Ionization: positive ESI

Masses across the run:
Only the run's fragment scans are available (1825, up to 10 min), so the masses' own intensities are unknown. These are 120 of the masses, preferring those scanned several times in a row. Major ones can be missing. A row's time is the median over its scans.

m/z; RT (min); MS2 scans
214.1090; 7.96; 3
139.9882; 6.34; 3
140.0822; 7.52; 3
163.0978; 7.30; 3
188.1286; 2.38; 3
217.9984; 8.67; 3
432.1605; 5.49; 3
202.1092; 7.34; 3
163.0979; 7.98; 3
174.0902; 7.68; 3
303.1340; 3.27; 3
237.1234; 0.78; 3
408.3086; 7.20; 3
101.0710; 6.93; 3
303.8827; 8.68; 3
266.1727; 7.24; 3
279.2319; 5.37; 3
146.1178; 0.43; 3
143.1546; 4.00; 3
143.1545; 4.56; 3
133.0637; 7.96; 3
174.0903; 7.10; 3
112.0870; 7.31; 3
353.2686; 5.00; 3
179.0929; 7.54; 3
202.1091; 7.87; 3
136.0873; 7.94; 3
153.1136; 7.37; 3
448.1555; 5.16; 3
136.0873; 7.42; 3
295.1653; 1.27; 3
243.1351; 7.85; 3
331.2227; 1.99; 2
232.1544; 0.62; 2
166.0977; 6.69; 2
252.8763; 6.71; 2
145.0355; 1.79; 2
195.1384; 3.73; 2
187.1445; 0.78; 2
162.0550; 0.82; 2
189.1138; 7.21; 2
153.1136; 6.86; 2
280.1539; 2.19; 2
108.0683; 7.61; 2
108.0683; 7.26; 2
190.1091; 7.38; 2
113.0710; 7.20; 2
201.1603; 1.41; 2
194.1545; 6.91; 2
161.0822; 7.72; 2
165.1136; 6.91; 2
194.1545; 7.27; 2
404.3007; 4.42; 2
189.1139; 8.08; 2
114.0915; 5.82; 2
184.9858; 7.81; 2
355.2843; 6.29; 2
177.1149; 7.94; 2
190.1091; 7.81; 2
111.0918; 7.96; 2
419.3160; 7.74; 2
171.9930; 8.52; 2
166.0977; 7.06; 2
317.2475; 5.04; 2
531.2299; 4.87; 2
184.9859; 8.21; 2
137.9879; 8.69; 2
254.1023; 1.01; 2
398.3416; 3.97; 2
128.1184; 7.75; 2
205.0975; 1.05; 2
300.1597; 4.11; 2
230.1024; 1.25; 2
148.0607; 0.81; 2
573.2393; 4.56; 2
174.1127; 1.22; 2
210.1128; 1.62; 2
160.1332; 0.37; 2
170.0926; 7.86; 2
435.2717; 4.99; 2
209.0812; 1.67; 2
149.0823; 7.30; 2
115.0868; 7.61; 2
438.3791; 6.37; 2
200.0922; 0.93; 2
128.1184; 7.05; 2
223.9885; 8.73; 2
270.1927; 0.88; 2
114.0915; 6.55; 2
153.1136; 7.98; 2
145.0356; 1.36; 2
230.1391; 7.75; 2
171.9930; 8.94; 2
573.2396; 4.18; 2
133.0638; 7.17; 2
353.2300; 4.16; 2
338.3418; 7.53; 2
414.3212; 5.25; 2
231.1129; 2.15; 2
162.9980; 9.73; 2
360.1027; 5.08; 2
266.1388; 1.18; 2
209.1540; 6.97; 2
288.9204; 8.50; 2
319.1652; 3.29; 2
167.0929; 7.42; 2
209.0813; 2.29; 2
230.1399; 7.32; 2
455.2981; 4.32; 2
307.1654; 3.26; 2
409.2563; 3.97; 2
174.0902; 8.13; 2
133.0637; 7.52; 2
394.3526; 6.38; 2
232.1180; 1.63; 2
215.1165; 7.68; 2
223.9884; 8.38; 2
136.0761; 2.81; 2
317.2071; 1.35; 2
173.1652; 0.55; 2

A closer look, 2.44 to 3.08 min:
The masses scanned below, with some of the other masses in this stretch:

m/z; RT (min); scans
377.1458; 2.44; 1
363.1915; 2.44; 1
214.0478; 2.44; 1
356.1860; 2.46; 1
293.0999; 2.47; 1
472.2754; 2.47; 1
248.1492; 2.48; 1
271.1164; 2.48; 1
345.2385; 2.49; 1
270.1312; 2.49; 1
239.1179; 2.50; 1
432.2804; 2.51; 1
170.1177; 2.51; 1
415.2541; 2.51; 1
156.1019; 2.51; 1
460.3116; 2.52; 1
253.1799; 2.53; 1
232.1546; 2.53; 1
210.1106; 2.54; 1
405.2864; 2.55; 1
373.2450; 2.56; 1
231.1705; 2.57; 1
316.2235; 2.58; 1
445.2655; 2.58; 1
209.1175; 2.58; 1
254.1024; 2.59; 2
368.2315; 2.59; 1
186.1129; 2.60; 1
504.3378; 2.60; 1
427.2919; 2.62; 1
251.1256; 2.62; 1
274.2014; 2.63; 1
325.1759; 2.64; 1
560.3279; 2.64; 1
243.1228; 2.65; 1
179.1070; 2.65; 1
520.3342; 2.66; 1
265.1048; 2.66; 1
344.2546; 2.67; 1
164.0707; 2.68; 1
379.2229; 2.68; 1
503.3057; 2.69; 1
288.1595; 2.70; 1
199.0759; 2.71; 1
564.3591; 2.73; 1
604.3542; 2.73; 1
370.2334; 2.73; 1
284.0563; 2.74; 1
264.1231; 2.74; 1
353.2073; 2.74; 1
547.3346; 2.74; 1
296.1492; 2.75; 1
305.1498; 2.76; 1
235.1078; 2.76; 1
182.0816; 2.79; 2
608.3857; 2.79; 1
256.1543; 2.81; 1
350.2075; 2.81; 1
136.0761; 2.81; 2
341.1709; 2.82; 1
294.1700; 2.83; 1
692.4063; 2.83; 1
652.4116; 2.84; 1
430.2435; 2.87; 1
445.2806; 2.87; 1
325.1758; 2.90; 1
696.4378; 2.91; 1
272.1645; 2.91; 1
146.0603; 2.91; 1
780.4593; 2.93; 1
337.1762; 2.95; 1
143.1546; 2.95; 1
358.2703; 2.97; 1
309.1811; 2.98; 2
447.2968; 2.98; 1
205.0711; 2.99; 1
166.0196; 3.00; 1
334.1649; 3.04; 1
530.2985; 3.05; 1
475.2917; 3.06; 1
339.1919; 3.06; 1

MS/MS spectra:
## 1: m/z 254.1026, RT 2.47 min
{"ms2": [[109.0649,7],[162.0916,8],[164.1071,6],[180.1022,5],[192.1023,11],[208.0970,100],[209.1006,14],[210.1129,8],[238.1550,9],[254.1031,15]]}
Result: Ion C12H16NO5+, likely [M+H]+ of C12H15NO5; structure open. Estimated probability 0.91.
Assigned peaks:
  109.0649 C7H9O+
  162.0916 C10H12NO+
  164.1071 C10H14NO+
  180.1022 C10H14NO2+
  192.1023 C11H14NO2+
  208.0970 C11H14NO3+
  210.1129 C11H16NO3+
  254.1031 precursor

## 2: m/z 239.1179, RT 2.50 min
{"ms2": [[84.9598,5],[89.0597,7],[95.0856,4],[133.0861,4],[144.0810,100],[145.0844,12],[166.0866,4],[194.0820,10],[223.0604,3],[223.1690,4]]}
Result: Tentative composition C15H15N2O+. Estimated probability 0.62.
Assigned peaks:
  95.0856 C7H11+
  144.0810 C10H10N+
Structure candidates for C15H14N2O [M+H]+, most likely first:
  11% O=c1ccccn1CCc1c[nH]c2ccccc12 (in silico)
  5% 1-[2-(1H-indol-3-yl)ethyl]pyrrole-2-carbaldehyde, O=Cc1cccn1CCc1c[nH]c2ccccc12
  84% other

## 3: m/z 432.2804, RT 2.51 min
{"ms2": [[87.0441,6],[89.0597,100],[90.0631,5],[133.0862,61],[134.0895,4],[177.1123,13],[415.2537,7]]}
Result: Likely Nonaethylene glycol, OCCOCCOCCOCCOCCOCCOCCOCCOCCO (C18H38O10, [M+NH4]+). Estimated probability 0.88. Likely class: Organooxygen compounds.
Assigned peaks:
  87.0441 C4H7O2+
  89.0597 C4H9O2+ from *CCOCCO
  133.0862 C6H13O3+ from *CCOCCOCCO
  177.1123 C8H17O4+ from *CCOCCOCCOCCO
  415.2537 C18H39O10+
Structure candidates for C18H38O10 [M+NH4]+, most likely first:
  88% Nonaethylene glycol, OCCOCCOCCOCCOCCOCCOCCOCCOCCO
  12% other

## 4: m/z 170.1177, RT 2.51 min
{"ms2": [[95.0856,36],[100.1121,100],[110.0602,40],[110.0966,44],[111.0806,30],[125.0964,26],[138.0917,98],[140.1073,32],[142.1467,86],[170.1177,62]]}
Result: Composition C9H16NO2+; not identified further. May be an in-source fragment. Estimated probability 0.97.
Assigned peaks:
  95.0856 C7H11+
  100.1121 C6H14N+
  110.0602 C6H8NO+
  110.0966 C7H12N+
  111.0806 C7H11O+
  125.0964 C8H13O+
  138.0917 C8H12NO+
  140.1073 C8H14NO+
  170.1177 precursor

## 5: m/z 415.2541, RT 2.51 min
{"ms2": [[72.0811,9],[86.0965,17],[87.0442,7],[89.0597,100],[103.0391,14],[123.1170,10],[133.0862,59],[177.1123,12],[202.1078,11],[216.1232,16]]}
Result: Comes out with scan 3, and the two masses fit one molecule, C18H38O10, as [M+NH4]+ there and [M+H]+ here. Without that clue: Small ions: 133.0862 C6H13O3+, 123.1170 C9H15+, 103.0391 C4H7O3+, 89.0597 C4H9O2+, 87.0442 C4H7O2+, 86.0965 C5H12N+, 72.0811 C4H10N+. Commonly read as 133.0862 (polyethylene glycol unit), 89.0597 (polyethylene glycol unit), 86.0965 (leucine or isoleucine immonium), though other structures fit.

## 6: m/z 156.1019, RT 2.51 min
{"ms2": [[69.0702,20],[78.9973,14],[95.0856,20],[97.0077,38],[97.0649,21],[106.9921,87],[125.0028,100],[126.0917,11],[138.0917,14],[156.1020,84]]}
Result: Ion C8H14NO2+, likely [M+H]+ of C8H13NO2; structure open. Much of the strong signal is not assigned to this ion.

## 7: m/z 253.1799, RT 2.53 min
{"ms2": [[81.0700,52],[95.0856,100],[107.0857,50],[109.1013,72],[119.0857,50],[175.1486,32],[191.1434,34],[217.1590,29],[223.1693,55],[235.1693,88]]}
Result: Ion C15H25O3+, likely [M+H]+ of C15H24O3; structure open. Estimated probability 0.87.
Assigned peaks:
  81.0700 C6H9+
  95.0856 C7H11+
  107.0857 C8H11+
  109.1013 C8H13+
  119.0857 C9H11+
  175.1486 C13H19+
  191.1434 C13H19O+
  217.1590 C15H21O+
  223.1693 C14H23O2+
  235.1693 C15H23O2+

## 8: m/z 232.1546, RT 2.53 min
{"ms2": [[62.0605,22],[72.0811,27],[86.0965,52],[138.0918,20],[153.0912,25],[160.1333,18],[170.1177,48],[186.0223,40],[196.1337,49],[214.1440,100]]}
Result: Composition C11H22NO4+; not identified further. Estimated probability 1.00.
Assigned peaks:
  62.0605 C2H8NO+
  72.0811 C4H10N+
  86.0965 C5H12N+
  138.0918 C8H12NO+
  153.0912 C9H13O2+
  160.1333 C8H18NO2+
  170.1177 C9H16NO2+
  196.1337 C11H18NO2+
  214.1440 C11H20NO3+

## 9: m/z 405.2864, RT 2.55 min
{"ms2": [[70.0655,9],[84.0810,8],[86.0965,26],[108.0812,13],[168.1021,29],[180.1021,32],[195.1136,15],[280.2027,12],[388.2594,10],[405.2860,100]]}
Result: Tentative composition C22H37N4O3+. Estimated probability 0.78.
Assigned peaks:
  70.0655 C4H8N+
  84.0810 C5H10N+
  86.0965 C5H12N+
  108.0812 C7H10N+
  168.1021 C9H14NO2+
  180.1021 C10H14NO2+
  195.1136 C10H15N2O2+
  280.2027 C15H26N3O2+
  388.2594 C22H34N3O3+
  405.2860 precursor

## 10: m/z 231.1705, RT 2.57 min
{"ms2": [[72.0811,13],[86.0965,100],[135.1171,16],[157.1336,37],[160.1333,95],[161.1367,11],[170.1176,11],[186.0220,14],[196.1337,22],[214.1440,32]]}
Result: Composition C11H23N2O3+; not identified further. Estimated probability 1.00.
Assigned peaks:
  72.0811 C4H10N+
  86.0965 C5H12N+
  135.1171 C10H15+
  157.1336 C8H17N2O+
  160.1333 C8H18NO2+
  170.1176 C9H16NO2+
  196.1337 C11H18NO2+
  214.1440 C11H20NO3+

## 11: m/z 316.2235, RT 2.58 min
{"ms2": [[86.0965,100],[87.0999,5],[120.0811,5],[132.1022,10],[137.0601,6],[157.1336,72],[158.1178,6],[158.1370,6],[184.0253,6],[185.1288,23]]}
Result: Ion C15H30N3O4+, likely [M+H]+ of C15H29N3O4; structure open. Estimated probability 0.97.
Assigned peaks:
  86.0965 C5H12N+
  120.0811 C8H10N+
  132.1022 C6H14NO2+
  137.0601 C8H9O2+
  157.1336 C8H17N2O+
  158.1178 C8H16NO2+
  185.1288 C9H17N2O2+
Structure candidates for C15H29N3O4 [M+H]+, most likely first:
  8% Ala-Ile-Ile, CCC(C)C(NC(=O)C(NC(=O)C(C)N)C(C)CC)C(=O)O
  6% Ala-Ile-Leu, CCC(C)C(NC(=O)C(C)N)C(=O)NC(CC(C)C)C(=O)O
  5% Ala-Leu-Ile, CCC(C)C(NC(=O)C(CC(C)C)NC(=O)C(C)N)C(=O)O
  3% Ala-Leu-Leu, CC(C)CC(NC(=O)C(CC(C)C)NC(=O)C(C)N)C(=O)O
  78% other

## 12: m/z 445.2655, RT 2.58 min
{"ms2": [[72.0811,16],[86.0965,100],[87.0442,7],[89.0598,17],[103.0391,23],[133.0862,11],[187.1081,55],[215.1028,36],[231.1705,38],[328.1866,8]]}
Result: Ion C20H37N4O7+, likely [M+H]+ of C20H36N4O7; structure open. Estimated probability 0.98. Likely class: Polypeptides.
Assigned peaks:
  72.0811 C4H10N+
  86.0965 C5H12N+
  87.0442 C4H7O2+
  89.0598 C4H9O2+
  103.0391 C4H7O3+
  133.0862 C6H13O3+
  187.1081 C8H15N2O3+
  215.1028 C9H15N2O4+
  231.1705 C11H23N2O3+
  328.1866 C15H26N3O5+
Structure candidates for C20H36N4O7 [M+H]+, most likely first:
  16% CC(C)CC(NC(=O)C(NC(=O)C(N)CC(=O)O)C(C)C)C(=O)NC(C(=O)O)C(C)C (in silico)
  3% CCC(C)C(NC(=O)C(NC(=O)C(N)CC(=O)O)C(C)C)C(=O)NC(C(=O)O)C(C)C (in silico)
  81% other

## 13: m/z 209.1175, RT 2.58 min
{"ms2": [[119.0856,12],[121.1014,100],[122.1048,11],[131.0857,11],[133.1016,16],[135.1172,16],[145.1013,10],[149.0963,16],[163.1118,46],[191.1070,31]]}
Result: Composition C12H17O3+; not identified further. Estimated probability 1.00.
Assigned peaks:
  119.0856 C9H11+
  121.1014 C9H13+
  131.0857 C10H11+
  133.1016 C10H13+
  135.1172 C10H15+
  145.1013 C11H13+
  149.0963 C10H13O+
  163.1118 C11H15O+
  191.1070 C12H15O2+

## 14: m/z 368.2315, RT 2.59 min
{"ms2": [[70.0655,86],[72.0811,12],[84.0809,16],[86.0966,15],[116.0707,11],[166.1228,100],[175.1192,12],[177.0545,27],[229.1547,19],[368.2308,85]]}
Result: Small ions: 166.1228 C10H16NO+, 116.0707 C5H10NO2+, 86.0966 C5H12N+, 84.0809 C5H10N+, 72.0811 C4H10N+, 70.0655 C4H8N+. Commonly read as 84.0809 (lysine or pipecolate immonium), 70.0655 (proline immonium), though other structures fit.

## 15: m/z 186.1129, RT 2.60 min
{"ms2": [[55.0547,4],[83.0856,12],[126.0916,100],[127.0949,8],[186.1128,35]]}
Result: Composition C9H16NO3+; not identified further. Estimated probability 0.99.
Assigned peaks:
  55.0547 C4H7+
  83.0856 C6H11+
  126.0916 C7H12NO+
  186.1128 precursor

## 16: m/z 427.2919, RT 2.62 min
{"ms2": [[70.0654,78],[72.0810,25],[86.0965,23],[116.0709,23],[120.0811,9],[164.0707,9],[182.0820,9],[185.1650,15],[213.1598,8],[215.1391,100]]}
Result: Ion C21H39N4O5+, likely [M+H]+ of C21H38N4O5; structure open. Estimated probability 0.96. Likely class: Polypeptides.
Assigned peaks:
  70.0654 C4H8N+
  72.0810 C4H10N+
  86.0965 C5H12N+
  116.0709 C5H10NO2+
  120.0811 C8H10N+
  164.0707 C9H10NO2+
  182.0820 C9H12NO3+
  185.1650 C10H21N2O+
  213.1598 C11H21N2O2+
  215.1391 C10H19N2O3+
Structure candidates for C21H38N4O5 [M+H]+, most likely first:
  15% CC(C)CC(NC(=O)C(N)C(C)C)C(=O)N1CCCC1C(=O)NC(C(=O)O)C(C)C
  7% CCC(C)C(NC(=O)C(N)C(C)C)C(=O)N1CCCC1C(=O)NC(C(=O)O)C(C)C (in silico)
  78% other

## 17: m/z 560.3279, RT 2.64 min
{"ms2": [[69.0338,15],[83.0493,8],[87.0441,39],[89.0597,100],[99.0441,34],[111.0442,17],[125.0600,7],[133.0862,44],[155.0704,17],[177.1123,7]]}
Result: Ion C24H50NO13+, likely [M+NH4]+ of C24H46O13; structure open. Estimated probability 0.98.
Assigned peaks:
  69.0338 C4H5O+
  83.0493 C5H7O+
  87.0441 C4H7O2+
  89.0597 C4H9O2+
  99.0441 C5H7O2+
  111.0442 C6H7O2+
  125.0600 C7H9O2+
  133.0862 C6H13O3+
  155.0704 C8H11O3+
  177.1123 C8H17O4+

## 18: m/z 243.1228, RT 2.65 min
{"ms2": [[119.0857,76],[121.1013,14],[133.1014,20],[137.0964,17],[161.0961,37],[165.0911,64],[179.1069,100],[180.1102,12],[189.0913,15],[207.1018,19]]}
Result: Ion C12H19O5+, likely [M+H]+ of C12H18O5; structure open. Estimated probability 0.97.
Assigned peaks:
  119.0857 C9H11+
  121.1013 C9H13+
  133.1014 C10H13+
  137.0964 C9H13O+
  161.0961 C11H13O+
  165.0911 C10H13O2+
  179.1069 C11H15O2+
  189.0913 C12H13O2+
  207.1018 C12H15O3+

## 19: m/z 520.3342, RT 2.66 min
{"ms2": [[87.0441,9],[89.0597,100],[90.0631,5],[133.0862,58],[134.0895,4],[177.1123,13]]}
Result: C22H46O12, seen as [M+NH4]+. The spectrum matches undecaethylene glycol, OCCOCCOCCOCCOCCOCCOCCOCCOCCOCCOCCO (MSI level 2). Compound class: Organic oxygen compounds > Organooxygen compounds.
Assigned peaks:
  87.0441 C4H7O2+
  89.0597 C4H9O2+ from *CCOCCO
  133.0862 C6H13O3+ from *CCOCCOCCO
  177.1123 C8H17O4+ from *CCOCCOCCOCCO

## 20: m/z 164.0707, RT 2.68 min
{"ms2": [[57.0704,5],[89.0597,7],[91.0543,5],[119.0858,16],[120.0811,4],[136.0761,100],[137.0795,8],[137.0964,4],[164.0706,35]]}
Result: Composition C9H10NO2+; not identified further. Estimated probability 0.95.
Assigned peaks:
  91.0543 C7H7+
  136.0761 C8H10NO+
  164.0706 precursor

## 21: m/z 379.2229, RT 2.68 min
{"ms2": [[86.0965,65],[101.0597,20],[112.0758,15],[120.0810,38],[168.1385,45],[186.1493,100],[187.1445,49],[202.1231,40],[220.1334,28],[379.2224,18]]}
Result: Ion C20H31N2O5+, likely [M+H]+ of C20H30N2O5; structure open. Estimated probability 0.97. Likely class: Carboxylic acids and derivatives.
Assigned peaks:
  86.0965 C5H12N+
  101.0597 C5H9O2+
  112.0758 C6H10NO+
  120.0810 C8H10N+
  168.1385 C10H18NO+
  186.1493 C10H20NO2+
  187.1445 C9H19N2O2+
  202.1231 C13H16NO+
  220.1334 C13H18NO2+
  379.2224 precursor

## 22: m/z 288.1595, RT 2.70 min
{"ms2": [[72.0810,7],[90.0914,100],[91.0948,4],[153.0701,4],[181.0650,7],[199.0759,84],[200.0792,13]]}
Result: Ion C17H22NO3+, likely [M+H]+ of C17H21NO3; structure open. Estimated probability 0.96. Likely class: Benzene and substituted derivatives.
Assigned peaks:
  72.0810 C4H10N+
  90.0914 C4H12NO+
  199.0759 C13H11O2+

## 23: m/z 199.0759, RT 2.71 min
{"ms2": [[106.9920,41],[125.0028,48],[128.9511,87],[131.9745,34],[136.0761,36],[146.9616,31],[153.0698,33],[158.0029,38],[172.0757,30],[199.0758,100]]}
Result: Tentative composition C13H11O2+. This spectrum alone may not be enough to confirm it. Much of the strong signal is not assigned to this ion.

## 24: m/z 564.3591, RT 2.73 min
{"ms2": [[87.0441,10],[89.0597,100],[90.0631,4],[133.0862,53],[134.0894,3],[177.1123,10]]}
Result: Level 2: dodecaethylene glycol | C24H50O13 | [M+NH4]+ | C(O)COCCOCCOCCOCCOCCOCCOCCOCCOCCOCCOCCO.
Assigned peaks:
  87.0441 C4H7O2+
  89.0597 C4H9O2+ from *CCOCCO
  133.0862 C6H13O3+ from *CCOCCOCCO
  177.1123 C8H17O4+ from *CCOCCOCCOCCO

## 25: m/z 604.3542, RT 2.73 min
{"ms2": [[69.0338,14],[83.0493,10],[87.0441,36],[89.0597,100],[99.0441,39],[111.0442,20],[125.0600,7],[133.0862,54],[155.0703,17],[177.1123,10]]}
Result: Ion C26H54NO14+, likely [M+NH4]+ of C26H50O14; structure open. Estimated probability 0.95.
Assigned peaks:
  69.0338 C4H5O+
  83.0493 C5H7O+
  87.0441 C4H7O2+
  89.0597 C4H9O2+
  99.0441 C5H7O2+
  111.0442 C6H7O2+
  125.0600 C7H9O2+
  133.0862 C6H13O3+
  155.0703 C8H11O3+
  177.1123 C8H17O4+

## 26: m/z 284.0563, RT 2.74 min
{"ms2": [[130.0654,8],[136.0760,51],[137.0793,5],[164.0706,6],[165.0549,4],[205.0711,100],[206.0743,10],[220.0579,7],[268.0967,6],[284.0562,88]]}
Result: [M+H]+ of C10H12F3NO3S; best candidate, uncertain: Cc1c(OCC(F)(F)F)ccnc1CS(C)(=O)=O. Estimated probability 0.54. Likely class: Pyridines and derivatives.
Assigned peaks:
  130.0654 C9H8N+
  164.0706 C9H10NO2+
  205.0711 C9H10F3NO+•
  220.0579 C9H9F3NO2+
  284.0562 precursor
Structure candidates for C10H12F3NO3S [M+H]+, most likely first:
  54% Cc1c(OCC(F)(F)F)ccnc1CS(C)(=O)=O
  8% Cc1c(OCC(F)(F)F)ccnc1CS(=O)CO
  38% other

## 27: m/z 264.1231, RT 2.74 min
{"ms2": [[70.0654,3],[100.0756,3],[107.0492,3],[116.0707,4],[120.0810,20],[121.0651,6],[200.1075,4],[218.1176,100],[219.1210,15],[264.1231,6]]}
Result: Ion C14H18NO4+, likely [M+H]+ of C14H17NO4; structure open. Estimated probability 0.72. Likely class: Carboxylic acids and derivatives.
Assigned peaks:
  116.0707 C5H10NO2+
  120.0810 C8H10N+
  121.0651 C8H9O+
  218.1176 C13H16NO2+
  264.1231 precursor

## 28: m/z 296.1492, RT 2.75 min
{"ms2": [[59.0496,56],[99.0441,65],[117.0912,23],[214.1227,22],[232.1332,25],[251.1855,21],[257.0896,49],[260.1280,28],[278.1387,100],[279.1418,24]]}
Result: Ion C15H22NO5+, likely [M+H]+ of C15H21NO5; structure open. Estimated probability 0.91.
Assigned peaks:
  59.0496 C3H7O+
  99.0441 C5H7O2+
  117.0912 C6H13O2+
  214.1227 C14H16NO+
  232.1332 C14H18NO2+
  260.1280 C15H18NO3+
  278.1387 C15H20NO4+

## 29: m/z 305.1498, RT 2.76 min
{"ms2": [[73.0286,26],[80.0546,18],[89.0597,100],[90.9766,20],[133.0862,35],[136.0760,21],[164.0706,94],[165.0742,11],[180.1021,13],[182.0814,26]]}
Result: Composition C16H21N2O4+; not identified further. Estimated probability 0.99.
Assigned peaks:
  73.0286 C3H5O2+
  136.0760 C8H10NO+
  164.0706 C9H10NO2+
  180.1021 C10H14NO2+
  182.0814 C9H12NO3+

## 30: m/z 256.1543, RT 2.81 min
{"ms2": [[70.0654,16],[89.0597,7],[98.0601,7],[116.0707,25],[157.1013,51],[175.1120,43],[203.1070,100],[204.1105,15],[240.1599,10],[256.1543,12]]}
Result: Composition C13H22NO4+; not identified further. Estimated probability 1.00.
Assigned peaks:
  89.0597 C4H9O2+
  157.1013 C12H13+
  175.1120 C12H15O+
  203.1070 C13H15O2+
  256.1543 precursor

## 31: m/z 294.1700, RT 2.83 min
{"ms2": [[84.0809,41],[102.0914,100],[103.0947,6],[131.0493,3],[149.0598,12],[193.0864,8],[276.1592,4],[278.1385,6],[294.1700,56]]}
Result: Composition C16H24NO4+; not identified further. Estimated probability 1.00.
Assigned peaks:
  84.0809 C5H10N+
  102.0914 C5H12NO+
  149.0598 C9H9O2+
  193.0864 C11H13O3+
  278.1385 C15H20NO4+
  294.1700 precursor

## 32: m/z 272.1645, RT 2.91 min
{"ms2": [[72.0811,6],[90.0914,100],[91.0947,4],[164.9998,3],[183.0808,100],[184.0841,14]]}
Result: Ion C17H22NO2+, likely [M+H]+ of C17H21NO2; structure open. Estimated probability 0.95. Likely class: Benzene and substituted derivatives.
Assigned peaks:
  72.0811 C4H10N+
  90.0914 C4H12NO+
  183.0808 C13H11O+
Structure candidates for C17H21NO2 [M+H]+, most likely first:
  17% CN(C)CCOC(c1ccccc1)c1ccccc1O (in silico)
  83% other

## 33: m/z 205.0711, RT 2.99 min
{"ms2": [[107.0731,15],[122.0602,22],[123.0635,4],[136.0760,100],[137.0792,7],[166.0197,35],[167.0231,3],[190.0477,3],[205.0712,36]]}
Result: Small ions: 136.0760 C8H10NO+, 122.0602 C7H8NO+. Commonly read as 136.0760 (tyrosine immonium), though other structures fit.

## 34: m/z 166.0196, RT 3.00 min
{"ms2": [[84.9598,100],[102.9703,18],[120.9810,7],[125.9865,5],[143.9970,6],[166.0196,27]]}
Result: Likely inorganic or metal-containing ion. Estimated probability 0.80.

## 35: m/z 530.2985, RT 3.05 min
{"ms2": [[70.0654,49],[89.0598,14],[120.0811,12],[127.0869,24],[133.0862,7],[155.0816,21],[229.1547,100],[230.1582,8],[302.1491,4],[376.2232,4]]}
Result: Ion C27H40N5O6+, likely [M+H]+ of C27H39N5O6; structure open. Estimated probability 0.97.
Assigned peaks:
  70.0654 C4H8N+
  120.0811 C8H10N+
  127.0869 C6H11N2O+
  155.0816 C7H11N2O2+
  229.1547 C11H21N2O3+
Structure candidates for C27H39N5O6 [M+H]+, most likely first:
  49% CCC(C)C(NC(=O)C1CCCN1C(=O)C(Cc1ccccc1)NC(=O)C1CCCN1C(=O)CN)C(=O)O
  21% CC(C)CC(NC(=O)C1CCCN1C(=O)C(Cc1ccccc1)NC(=O)C1CCCN1C(=O)CN)C(=O)O
  30% other

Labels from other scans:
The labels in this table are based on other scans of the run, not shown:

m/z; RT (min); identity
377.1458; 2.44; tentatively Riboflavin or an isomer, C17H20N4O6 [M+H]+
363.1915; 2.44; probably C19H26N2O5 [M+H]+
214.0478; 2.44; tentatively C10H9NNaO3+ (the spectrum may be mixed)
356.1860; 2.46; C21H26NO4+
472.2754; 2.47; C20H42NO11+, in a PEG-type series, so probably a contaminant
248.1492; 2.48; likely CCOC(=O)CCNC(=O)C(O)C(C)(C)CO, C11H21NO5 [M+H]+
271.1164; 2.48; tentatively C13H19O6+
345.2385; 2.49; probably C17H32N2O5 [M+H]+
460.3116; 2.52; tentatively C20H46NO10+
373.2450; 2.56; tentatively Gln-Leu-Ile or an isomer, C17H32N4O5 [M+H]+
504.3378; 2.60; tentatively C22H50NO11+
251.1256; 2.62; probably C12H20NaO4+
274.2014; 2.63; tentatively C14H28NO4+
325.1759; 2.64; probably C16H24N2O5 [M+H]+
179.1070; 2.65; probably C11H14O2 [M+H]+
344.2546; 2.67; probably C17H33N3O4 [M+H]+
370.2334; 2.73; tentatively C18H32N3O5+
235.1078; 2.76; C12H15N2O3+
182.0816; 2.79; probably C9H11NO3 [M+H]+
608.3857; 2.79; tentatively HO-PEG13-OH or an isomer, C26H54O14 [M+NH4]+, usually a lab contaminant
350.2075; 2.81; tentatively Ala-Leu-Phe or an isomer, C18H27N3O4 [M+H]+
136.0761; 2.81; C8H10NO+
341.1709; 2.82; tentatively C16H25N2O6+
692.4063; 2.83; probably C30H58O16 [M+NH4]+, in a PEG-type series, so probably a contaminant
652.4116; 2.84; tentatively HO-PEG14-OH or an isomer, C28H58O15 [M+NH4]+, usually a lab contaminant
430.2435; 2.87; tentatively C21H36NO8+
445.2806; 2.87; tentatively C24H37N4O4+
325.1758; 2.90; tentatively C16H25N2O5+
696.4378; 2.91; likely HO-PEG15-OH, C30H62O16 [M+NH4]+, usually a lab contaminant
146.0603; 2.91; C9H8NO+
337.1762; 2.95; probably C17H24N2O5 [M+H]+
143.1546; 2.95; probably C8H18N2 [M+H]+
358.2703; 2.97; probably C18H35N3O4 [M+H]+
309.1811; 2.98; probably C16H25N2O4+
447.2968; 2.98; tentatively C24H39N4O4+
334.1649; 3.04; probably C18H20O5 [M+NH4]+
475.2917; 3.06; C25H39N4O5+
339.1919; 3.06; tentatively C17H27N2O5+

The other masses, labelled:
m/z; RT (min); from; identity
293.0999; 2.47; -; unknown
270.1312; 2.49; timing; probably [M+Na]+ of the molecule that gives 248.1492 (likely CCOC(=O)CCNC(=O)C(O)C(C)(C)CO)
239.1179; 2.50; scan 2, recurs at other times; tentatively C15H15N2O+ (perhaps background, or a peak's tail)
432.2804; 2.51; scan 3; likely Nonaethylene glycol, C18H38O10 [M+NH4]+, usually a lab contaminant
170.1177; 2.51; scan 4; C9H16NO2+
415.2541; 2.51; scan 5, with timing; probably [M+H]+ of the molecule that gives 432.2804 (likely Nonaethylene glycol), usually a lab contaminant
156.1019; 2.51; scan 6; probably C8H13NO2 [M+H]+ (the spectrum may be mixed)
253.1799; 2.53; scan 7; probably C15H24O3 [M+H]+
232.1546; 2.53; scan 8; C11H22NO4+
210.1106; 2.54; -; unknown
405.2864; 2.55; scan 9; tentatively C22H37N4O3+
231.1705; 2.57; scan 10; C11H23N2O3+
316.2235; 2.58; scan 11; probably C15H29N3O4 [M+H]+
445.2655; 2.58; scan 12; probably C20H36N4O7 [M+H]+
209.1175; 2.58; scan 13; C12H17O3+
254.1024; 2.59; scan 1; probably C12H15NO5 [M+H]+
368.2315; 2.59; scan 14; unknown
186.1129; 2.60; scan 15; C9H16NO3+
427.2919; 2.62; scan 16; probably C21H38N4O5 [M+H]+
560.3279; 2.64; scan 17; probably C24H46O13 [M+NH4]+, in a PEG-type series, so probably a contaminant
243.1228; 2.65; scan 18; probably C12H18O5 [M+H]+
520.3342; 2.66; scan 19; putatively undecaethylene glycol, C22H46O12 [M+NH4]+, usually a lab contaminant
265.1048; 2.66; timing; probably [M+Na]+ of the molecule that gives 243.1228 (C12H18O5)
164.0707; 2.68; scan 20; C9H10NO2+
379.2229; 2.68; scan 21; probably C20H30N2O5 [M+H]+
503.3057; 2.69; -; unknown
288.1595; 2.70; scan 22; probably C17H21NO3 [M+H]+
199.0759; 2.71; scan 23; tentatively C13H11O2+ (the spectrum may be mixed)
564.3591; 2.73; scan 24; putatively dodecaethylene glycol, C24H50O13 [M+NH4]+, usually a lab contaminant
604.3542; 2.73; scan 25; probably C26H50O14 [M+NH4]+, in a PEG-type series, so probably a contaminant
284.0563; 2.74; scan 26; tentatively Cc1c(OCC(F)(F)F)ccnc1CS(C)(=O)=O, C10H12F3NO3S [M+H]+
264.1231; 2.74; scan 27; probably C14H17NO4 [M+H]+
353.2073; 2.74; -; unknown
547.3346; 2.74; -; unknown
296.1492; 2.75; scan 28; probably C15H21NO5 [M+H]+
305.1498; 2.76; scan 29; C16H21N2O4+
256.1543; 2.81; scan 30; C13H22NO4+
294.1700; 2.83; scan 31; C16H24NO4+
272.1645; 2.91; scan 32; probably C17H21NO2 [M+H]+
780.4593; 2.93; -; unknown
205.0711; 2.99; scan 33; unknown
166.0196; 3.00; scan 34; probably an inorganic or metal-containing ion
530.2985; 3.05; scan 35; probably C27H39N5O6 [M+H]+

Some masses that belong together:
- At 2.48 min, 2 masses probably come from one molecule, likely CCOC(=O)CCNC(=O)C(O)C(C)(C)CO (C11H21NO5): 248.1492 [M+H]+ and 270.1312 [M+Na]+.
- At 2.51 min, 2 masses probably come from one molecule, likely Nonaethylene glycol (C18H38O10), usually a lab contaminant: 432.2804 [M+NH4]+ and 415.2541 [M+H]+.
- At 2.65 min, 2 masses probably come from one molecule, C12H18O5: 243.1228 [M+H]+ and 265.1048 [M+Na]+.